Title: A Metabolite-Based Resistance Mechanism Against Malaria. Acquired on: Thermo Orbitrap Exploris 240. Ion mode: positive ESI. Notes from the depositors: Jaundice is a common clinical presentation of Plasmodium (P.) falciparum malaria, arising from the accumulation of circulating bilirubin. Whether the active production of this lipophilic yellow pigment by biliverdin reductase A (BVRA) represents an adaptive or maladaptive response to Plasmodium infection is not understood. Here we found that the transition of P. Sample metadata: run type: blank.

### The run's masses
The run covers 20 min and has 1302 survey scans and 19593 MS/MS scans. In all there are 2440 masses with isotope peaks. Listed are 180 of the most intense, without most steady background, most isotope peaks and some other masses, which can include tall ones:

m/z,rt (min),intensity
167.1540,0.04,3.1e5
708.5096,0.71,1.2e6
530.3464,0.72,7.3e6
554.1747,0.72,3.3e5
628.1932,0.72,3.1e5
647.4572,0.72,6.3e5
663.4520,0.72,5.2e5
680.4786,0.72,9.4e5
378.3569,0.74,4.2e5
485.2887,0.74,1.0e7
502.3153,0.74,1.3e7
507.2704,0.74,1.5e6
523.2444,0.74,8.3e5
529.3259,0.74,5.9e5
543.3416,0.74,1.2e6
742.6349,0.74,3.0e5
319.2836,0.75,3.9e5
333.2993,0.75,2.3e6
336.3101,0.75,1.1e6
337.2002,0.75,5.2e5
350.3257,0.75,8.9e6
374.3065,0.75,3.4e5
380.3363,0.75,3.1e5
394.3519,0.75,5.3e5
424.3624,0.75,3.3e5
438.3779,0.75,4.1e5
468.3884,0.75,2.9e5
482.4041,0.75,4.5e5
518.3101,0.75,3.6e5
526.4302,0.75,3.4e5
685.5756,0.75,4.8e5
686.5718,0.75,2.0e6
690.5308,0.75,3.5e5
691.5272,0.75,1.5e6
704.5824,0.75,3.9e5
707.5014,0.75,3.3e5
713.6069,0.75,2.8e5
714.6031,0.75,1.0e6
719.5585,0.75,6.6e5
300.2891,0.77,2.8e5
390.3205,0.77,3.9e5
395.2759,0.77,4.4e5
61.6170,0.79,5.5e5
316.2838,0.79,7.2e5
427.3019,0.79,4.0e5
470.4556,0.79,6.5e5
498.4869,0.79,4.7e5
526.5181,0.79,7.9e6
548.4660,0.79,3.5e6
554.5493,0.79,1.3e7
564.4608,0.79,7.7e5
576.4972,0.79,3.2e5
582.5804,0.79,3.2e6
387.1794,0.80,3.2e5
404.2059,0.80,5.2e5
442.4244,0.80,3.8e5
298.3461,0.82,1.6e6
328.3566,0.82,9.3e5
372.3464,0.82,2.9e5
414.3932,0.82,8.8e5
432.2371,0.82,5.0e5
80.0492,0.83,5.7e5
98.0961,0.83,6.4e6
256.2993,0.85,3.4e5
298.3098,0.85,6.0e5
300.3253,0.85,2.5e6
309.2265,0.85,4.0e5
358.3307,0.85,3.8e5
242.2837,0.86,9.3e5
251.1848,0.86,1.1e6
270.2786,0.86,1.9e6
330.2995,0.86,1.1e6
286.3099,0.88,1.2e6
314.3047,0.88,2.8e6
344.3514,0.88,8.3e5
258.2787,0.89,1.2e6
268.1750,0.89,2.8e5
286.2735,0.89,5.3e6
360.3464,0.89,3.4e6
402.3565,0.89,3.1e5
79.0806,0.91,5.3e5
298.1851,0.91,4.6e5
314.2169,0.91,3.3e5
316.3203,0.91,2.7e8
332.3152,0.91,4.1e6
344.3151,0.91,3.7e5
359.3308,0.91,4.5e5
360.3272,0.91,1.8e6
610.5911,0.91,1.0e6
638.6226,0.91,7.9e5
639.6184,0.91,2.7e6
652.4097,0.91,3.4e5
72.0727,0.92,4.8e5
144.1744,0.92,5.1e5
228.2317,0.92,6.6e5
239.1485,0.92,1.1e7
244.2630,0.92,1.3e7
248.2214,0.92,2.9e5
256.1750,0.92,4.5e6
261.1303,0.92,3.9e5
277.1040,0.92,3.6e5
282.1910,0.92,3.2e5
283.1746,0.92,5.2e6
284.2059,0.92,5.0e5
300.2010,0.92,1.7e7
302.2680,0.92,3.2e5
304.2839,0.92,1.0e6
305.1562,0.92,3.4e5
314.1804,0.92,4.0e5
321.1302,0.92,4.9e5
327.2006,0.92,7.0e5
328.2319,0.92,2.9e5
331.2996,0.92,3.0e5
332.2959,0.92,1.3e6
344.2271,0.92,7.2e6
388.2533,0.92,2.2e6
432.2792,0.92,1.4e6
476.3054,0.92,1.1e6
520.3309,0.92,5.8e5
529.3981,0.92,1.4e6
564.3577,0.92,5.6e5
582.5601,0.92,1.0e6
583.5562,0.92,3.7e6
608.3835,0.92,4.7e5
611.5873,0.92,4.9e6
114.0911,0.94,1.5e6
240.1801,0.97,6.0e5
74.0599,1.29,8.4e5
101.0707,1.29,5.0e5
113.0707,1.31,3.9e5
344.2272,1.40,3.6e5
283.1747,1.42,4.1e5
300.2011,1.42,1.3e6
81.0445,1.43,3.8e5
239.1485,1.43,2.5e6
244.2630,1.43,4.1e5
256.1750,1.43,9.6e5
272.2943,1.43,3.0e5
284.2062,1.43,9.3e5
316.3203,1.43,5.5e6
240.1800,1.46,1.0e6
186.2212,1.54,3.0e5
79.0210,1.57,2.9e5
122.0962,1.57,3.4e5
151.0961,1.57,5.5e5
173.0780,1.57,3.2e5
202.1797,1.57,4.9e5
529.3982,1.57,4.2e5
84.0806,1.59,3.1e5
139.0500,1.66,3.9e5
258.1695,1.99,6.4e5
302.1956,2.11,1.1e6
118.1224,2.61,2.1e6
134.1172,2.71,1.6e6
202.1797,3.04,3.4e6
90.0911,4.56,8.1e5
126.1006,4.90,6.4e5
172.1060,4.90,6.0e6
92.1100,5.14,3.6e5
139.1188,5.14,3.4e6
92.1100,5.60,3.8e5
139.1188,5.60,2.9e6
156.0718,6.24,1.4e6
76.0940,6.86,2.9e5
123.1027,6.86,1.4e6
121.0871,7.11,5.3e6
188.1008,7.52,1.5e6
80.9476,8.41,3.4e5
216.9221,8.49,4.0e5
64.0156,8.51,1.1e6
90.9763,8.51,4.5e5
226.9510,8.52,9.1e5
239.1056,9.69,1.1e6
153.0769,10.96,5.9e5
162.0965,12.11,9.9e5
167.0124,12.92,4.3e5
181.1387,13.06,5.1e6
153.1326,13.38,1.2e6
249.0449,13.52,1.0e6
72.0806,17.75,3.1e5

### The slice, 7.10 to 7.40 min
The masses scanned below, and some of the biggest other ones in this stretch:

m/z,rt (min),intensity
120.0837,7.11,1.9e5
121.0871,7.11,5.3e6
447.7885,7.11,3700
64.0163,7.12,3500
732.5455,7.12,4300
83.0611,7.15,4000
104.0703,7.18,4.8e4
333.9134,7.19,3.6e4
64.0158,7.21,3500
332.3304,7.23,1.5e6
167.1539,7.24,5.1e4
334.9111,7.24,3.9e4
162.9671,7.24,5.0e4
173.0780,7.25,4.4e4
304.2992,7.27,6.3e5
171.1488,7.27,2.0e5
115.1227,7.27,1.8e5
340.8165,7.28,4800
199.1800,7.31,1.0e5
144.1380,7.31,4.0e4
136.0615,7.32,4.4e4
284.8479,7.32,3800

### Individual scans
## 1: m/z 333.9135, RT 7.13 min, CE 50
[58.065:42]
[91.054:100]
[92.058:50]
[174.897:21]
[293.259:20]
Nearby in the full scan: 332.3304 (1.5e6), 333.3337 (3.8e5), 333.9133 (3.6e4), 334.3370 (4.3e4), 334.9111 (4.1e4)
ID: No confident formula. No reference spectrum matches. The spectrum may be mixed.

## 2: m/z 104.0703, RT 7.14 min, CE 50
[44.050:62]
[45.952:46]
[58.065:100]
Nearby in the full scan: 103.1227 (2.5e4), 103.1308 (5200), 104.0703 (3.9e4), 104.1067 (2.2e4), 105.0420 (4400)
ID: The ion is C4H10NO2+. Estimated probability 1.00.
Chance of each structure for C4H9NO2 [M+H]+: N-Ethylglycine, CCNCC(=O)O (0.25); Dimethylglycine, CN(C)CC(=O)O (0.06); Methyl L-alaninate, COC(=O)C(C)N (0.04); not listed (0.65)
Peaks: 44.050: C2H6N+ (loss of C2H4O2); 58.065: C3H8N+ (loss of CH2O2)

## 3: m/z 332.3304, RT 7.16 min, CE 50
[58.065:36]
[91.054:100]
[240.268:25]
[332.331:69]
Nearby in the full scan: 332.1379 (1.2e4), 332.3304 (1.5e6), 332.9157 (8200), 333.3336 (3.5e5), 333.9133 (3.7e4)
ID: Benzyl-dimethyl-tetradecylammonium, CCCCCCCCCCCCCC[N+](C)(C)Cc1ccccc1 or a close isomer (C23H42N, [M]+). Estimated probability 0.97. Class: Benzene and substituted derivatives.
Peaks: 58.065: C3H8N+; 91.054: C7H7+; 240.268: C16H34N+ (loss of C7H8); 332.331: C23H42N+ precursor

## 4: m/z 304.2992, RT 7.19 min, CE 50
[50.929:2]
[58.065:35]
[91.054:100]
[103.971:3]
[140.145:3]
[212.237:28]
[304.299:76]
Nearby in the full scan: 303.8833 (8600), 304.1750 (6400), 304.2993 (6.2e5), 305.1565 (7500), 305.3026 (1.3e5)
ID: Benzododecinium, CCCCCCCCCCCC[N+](C)(C)Cc1ccccc1 or a close isomer (C21H38N, [M]+). Estimated probability 0.97. Class: Benzene and substituted derivatives.
Peaks: 58.065: C3H8N+; 91.054: C7H7+; 212.237: C14H30N+ (loss of C7H8); 304.299: C21H38N+ precursor

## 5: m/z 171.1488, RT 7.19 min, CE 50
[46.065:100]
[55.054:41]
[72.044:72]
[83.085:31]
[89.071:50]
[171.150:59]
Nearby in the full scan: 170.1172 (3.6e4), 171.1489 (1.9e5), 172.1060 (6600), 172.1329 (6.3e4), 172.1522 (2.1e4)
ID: Best structure, with high confidence: 3-Cyclohexyl-1,1-dimethylurea, CN(C)C(=O)NC1CCCCC1 (C9H18N2O, [M+H]+). Estimated probability 0.92. Class: Organic carbonic acids and derivatives.
Chance of each structure for C9H18N2O [M+H]+: 3-Cyclohexyl-1,1-dimethylurea, CN(C)C(=O)NC1CCCCC1 (0.92); not listed (0.08)
Peaks: 46.065: C2H8N+; 55.054: C4H7+; 72.044: C3H6NO+ (loss of C6H13N); 83.085: C6H11+ (*C1CCCCC1); 89.071: C3H9N2O+ (loss of C6H10); 171.150: C9H19N2O+ precursor

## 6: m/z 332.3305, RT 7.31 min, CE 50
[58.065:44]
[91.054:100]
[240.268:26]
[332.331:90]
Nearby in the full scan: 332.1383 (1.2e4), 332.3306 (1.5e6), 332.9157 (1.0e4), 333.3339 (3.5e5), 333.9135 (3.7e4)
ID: The ion is C23H42N+. Estimated probability 1.00. Class: Benzene and substituted derivatives.
Peaks: 58.065: C3H8N+; 91.054: C7H7+; 240.268: C16H34N+ (loss of C7H8); 332.331: C23H42N+ precursor

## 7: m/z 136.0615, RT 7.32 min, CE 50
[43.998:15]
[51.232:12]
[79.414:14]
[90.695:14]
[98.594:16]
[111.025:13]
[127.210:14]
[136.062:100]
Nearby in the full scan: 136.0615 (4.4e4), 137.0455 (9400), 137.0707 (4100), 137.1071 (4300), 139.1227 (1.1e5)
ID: Tentative composition C5H6N5+. This scan alone may not settle the call.

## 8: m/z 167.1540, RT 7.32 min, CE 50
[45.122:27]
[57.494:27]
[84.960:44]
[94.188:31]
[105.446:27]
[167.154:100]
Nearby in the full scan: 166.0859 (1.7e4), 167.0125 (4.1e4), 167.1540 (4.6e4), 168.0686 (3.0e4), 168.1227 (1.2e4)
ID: Tentative composition C10H19N2+. Another ion of the same compound would help confirm this. Much of the strong signal is not assigned to this ion. The spectrum may be mixed.

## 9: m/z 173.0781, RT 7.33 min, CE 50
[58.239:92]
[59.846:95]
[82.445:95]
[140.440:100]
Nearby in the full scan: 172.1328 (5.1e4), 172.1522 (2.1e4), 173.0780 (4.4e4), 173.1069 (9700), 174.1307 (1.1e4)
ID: The ion is C6H14NaO4+. Another ion of the same compound would help confirm this. Much of the strong signal is not assigned to this ion.

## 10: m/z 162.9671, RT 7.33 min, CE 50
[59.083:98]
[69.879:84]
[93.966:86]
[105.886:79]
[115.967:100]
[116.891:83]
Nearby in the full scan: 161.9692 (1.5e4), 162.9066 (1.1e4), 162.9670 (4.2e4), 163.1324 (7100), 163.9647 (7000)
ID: Reads as inorganic or metal-containing ion. Estimated probability 0.65.

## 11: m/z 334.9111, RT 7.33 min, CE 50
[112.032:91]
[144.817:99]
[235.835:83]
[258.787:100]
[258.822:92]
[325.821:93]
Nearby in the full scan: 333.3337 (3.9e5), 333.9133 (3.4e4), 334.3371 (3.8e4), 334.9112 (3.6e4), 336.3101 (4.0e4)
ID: Reads as inorganic or metal-containing ion. Estimated probability 0.65.

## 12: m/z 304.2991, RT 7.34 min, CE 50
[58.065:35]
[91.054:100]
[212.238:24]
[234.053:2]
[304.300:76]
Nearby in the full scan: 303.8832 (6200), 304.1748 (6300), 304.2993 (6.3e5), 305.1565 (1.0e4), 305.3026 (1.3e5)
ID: Benzododecinium, CCCCCCCCCCCC[N+](C)(C)Cc1ccccc1 or a close isomer (C21H38N, [M]+). Estimated probability 0.97. Class: Benzene and substituted derivatives.
Peaks: 58.065: C3H8N+; 91.054: C7H7+; 212.238: C14H30N+ (loss of C7H8); 304.300: C21H38N+ precursor

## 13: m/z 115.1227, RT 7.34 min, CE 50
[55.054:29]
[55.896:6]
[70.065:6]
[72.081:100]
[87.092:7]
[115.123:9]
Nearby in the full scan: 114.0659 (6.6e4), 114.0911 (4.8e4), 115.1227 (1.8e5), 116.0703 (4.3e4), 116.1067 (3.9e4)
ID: C6H15N2+; most likely C6H14N2 as [M+H]+. No structure assigned. Estimated probability 0.74.
Chance of each structure for C6H14N2 [M+H]+: 2,4,5-trimethylimidazolidine, CC1NC(C)C(C)N1 (0.05); 2-methyl-1,3-diazepane, CC1NCCCCN1 (0.04); N'-ethenylbutane-1,4-diamine, C=CNCCCCN (0.04); 2-(aziridin-1-yl)-2-methylpropan-1-amine, CC(C)(CN)N1CC1 (0.03); not listed (0.84)
Peaks: 55.054: C4H7+ (loss of C2H8N2); 70.065: C4H8N+ (loss of C2H7N); 72.081: C4H10N+ (loss of C2H5N); 87.092: C4H11N2+ (loss of C2H4); 115.123: C6H15N2+ precursor

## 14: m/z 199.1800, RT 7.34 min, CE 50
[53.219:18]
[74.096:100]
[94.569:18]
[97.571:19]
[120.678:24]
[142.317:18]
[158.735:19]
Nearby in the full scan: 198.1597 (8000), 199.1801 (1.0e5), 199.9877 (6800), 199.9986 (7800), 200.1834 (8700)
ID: The ion is C11H23N2O+. This scan alone may not settle the call. Much of the strong signal is not assigned to this ion.

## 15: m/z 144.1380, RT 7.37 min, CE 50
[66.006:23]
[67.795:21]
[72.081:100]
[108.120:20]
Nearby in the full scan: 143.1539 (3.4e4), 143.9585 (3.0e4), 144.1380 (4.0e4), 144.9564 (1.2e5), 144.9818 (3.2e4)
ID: C8H18NO+; most likely C8H17NO as [M+H]+. No structure assigned. Estimated probability 0.75. The spectrum may be mixed.
Peaks: 72.081: C4H10N+ (loss of C4H8O)

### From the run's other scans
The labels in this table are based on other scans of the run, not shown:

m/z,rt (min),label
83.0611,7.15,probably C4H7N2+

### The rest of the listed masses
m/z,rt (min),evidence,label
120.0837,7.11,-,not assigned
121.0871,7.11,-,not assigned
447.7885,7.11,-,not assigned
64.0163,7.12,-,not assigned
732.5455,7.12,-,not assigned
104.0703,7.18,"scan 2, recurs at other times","C4H10NO2+ (perhaps background, or a peak's tail)"
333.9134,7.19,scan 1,not assigned
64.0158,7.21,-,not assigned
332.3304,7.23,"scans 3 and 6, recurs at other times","Benzyl-dimethyl-tetradecylammonium or an isomer, C23H42N [M]+, usually a lab contaminant (perhaps background, or a peak's tail)"
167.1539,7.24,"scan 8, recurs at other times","tentatively C10H19N2+ (the spectrum may be mixed) (perhaps background, or a peak's tail)"
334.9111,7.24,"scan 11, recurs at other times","probably an inorganic or metal-containing ion (perhaps background, or a peak's tail)"
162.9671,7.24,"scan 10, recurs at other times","probably an inorganic or metal-containing ion (perhaps background, or a peak's tail)"
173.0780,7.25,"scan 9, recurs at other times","probably C6H14NaO4+ (the spectrum may be mixed) (perhaps background, or a peak's tail)"
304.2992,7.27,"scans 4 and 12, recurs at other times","Benzododecinium or an isomer, C21H38N [M]+, usually a lab contaminant (perhaps background, or a peak's tail)"
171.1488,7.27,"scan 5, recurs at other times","3-Cyclohexyl-1,1-dimethylurea, C9H18N2O [M+H]+ (perhaps background, or a peak's tail)"
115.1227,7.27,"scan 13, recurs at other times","probably C6H14N2 [M+H]+ (perhaps background, or a peak's tail)"
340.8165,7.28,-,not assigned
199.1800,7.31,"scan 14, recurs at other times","probably C11H23N2O+ (the spectrum may be mixed) (perhaps background, or a peak's tail)"
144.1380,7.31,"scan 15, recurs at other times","probably C8H17NO [M+H]+ (the spectrum may be mixed) (perhaps background, or a peak's tail)"
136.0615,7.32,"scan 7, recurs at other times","tentatively C5H6N5+ (perhaps background, or a peak's tail)"
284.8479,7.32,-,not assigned